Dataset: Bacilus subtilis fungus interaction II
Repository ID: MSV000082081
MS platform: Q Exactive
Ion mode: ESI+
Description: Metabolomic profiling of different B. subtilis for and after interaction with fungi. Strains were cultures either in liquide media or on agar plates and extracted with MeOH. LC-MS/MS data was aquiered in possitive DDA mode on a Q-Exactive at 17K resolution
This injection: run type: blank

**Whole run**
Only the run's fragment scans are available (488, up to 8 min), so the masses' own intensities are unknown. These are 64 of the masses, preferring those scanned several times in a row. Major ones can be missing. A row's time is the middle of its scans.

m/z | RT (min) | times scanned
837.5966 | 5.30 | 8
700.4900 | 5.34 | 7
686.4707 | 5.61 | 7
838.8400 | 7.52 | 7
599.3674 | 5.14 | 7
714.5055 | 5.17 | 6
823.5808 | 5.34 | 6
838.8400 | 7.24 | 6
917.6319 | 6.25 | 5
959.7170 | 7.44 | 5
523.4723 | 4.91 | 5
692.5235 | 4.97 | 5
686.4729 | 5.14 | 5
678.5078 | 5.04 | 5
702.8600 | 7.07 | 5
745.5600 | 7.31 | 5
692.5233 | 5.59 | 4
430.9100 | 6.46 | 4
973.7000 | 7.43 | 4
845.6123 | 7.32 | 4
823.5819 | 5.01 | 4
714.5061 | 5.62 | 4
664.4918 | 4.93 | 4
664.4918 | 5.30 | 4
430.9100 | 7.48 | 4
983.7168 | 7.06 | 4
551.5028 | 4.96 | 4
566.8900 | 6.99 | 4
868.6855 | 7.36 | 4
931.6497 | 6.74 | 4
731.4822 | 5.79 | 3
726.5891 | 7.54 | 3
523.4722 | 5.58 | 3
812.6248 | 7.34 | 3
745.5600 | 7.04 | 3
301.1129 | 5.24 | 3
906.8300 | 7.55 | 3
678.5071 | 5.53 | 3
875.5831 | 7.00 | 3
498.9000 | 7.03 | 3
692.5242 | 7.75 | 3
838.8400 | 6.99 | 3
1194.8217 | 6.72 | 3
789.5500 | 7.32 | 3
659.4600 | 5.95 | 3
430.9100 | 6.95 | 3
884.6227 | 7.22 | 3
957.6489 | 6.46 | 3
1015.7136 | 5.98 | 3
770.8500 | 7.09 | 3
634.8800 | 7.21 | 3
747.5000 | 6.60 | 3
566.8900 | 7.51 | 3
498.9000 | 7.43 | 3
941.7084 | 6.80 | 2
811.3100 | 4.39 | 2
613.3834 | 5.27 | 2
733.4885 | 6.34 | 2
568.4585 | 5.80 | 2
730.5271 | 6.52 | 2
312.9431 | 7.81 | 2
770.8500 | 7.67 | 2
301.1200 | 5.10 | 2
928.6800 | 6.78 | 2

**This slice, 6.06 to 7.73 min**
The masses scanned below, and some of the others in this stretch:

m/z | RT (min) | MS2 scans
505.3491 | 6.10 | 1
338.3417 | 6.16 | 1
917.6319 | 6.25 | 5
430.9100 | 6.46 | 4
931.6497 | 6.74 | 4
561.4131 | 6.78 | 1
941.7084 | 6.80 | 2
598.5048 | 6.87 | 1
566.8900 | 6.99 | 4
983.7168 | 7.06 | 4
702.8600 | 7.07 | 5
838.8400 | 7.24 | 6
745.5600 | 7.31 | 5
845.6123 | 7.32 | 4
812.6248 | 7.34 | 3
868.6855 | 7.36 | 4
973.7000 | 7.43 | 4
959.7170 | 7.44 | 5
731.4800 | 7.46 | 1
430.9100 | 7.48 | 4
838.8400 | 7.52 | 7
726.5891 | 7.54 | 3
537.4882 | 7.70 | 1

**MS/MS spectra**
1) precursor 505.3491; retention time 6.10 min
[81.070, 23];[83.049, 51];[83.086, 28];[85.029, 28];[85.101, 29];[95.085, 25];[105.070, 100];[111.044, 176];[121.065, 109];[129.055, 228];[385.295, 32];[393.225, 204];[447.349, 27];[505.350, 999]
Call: Ion formula probably C28H50NaO6+.
Peak formulas, by exact mass: 81.070 = C6H9+; 83.049 = C5H7O+; 83.086 = C6H11+; 85.029 = C4H5O2+; 85.101 = C6H13+; 95.085 = C7H11+; 105.070 = C8H9+; 111.044 = C6H7O2+; 121.065 = C8H9O+; 129.055 = C6H9O3+; 385.295 = C22H41O5+; 393.225 = C20H34NaO6+; 447.349 = C28H47O4+; 505.350 = precursor

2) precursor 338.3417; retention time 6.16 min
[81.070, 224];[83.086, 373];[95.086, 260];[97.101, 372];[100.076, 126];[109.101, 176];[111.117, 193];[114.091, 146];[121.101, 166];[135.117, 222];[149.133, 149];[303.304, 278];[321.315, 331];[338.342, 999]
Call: Ion C22H44NO+, likely [M+H]+ of C22H43NO; structure open. Class: Fatty Acyls.
Peak formulas, by exact mass: 81.070 = C6H9+; 83.086 = C6H11+; 95.086 = C7H11+; 97.101 = C7H13+; 100.076 = C5H10NO+; 109.101 = C8H13+; 111.117 = C8H15+; 114.091 = C6H12NO+; 121.101 = C9H13+; 135.117 = C10H15+; 149.133 = C11H17+; 303.304 = C22H39+; 321.315 = C22H41O+; 338.342 = precursor

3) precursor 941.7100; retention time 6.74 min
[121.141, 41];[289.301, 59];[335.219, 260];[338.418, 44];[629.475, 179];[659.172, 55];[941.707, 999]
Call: Ion C55H98NaO10+, likely [M+Na]+ of C55H98O10; structure open. Class: Glycerolipids. A better scan would help confirm this.
Peak formulas, by exact mass: 335.219 = C18H32NaO4+; 941.707 = precursor

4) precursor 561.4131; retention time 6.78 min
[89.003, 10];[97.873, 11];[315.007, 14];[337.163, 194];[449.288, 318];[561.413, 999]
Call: The ion is C32H58NaO6+.
Ranked candidates for C32H58O6 [M+Na]+: trioctyl pent-3-ene-1,2,5-tricarboxylate, CCCCCCCCOC(=O)CC=CC(CC(=O)OCCCCCCCC)C(=O)OCCCCCCCC (0.24); other (0.76)
Peak formulas, by exact mass: 337.163 = C16H26NaO6+; 449.288 = C24H42NaO6+; 561.413 = precursor

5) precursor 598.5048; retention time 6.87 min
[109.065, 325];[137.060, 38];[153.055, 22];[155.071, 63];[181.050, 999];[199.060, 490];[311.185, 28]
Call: Low-mass fragments fit 155.071 C8H11O3+, 109.065 C7H9O+.

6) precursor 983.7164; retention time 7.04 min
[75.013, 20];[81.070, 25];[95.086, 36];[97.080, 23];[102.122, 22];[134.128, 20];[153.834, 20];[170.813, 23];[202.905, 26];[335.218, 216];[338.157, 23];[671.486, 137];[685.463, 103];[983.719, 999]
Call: Ion formula probably C57H100NaO11+.
Peak formulas, by exact mass: 81.070 = C6H9+; 95.086 = C7H11+; 335.218 = C18H32NaO4+; 685.463 = C39H66NaO8+; 983.719 = precursor

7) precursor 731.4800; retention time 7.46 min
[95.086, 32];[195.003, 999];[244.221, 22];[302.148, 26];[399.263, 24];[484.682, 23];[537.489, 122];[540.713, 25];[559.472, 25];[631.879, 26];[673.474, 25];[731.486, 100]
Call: Ion C37H73NaO10P+, likely [M+Na]+ of C37H73O10P; structure open. Class: Glycerophospholipids.
Peak formulas, by exact mass: 195.003 = C3H9NaO6P+; 537.489 = C34H65O4+; 731.486 = precursor

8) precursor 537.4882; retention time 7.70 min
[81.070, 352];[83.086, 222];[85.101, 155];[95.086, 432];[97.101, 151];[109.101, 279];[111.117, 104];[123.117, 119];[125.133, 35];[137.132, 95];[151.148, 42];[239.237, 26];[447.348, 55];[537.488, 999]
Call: The ion is best explained as C34H65O4+.
Peak formulas, by exact mass: 81.070 = C6H9+; 83.086 = C6H11+; 85.101 = C6H13+; 95.086 = C7H11+; 97.101 = C7H13+; 109.101 = C8H13+; 111.117 = C8H15+; 123.117 = C9H15+; 125.133 = C9H17+; 137.132 = C10H17+; 151.148 = C11H19+; 239.237 = C16H31O+; 537.488 = precursor

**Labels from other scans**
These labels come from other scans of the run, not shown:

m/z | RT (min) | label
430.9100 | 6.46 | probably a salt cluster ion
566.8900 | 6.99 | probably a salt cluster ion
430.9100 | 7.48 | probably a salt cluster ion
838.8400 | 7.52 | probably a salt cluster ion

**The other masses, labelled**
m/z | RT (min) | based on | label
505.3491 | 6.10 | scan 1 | tentatively C28H50NaO6+
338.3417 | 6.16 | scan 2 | probably C22H43NO [M+H]+
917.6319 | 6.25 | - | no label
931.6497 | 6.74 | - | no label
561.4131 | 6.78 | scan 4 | C32H58NaO6+
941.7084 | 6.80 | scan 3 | probably C55H98O10 [M+Na]+
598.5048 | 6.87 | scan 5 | no label
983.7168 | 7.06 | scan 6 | tentatively C57H100NaO11+
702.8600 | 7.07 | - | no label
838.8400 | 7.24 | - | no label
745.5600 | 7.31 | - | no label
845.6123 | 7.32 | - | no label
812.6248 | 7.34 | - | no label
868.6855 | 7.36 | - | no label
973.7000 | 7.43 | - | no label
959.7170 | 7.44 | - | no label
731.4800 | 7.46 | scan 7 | probably C37H73O10P [M+Na]+
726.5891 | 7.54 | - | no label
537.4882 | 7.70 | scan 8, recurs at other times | C34H65O4+ (perhaps background, or a peak's tail)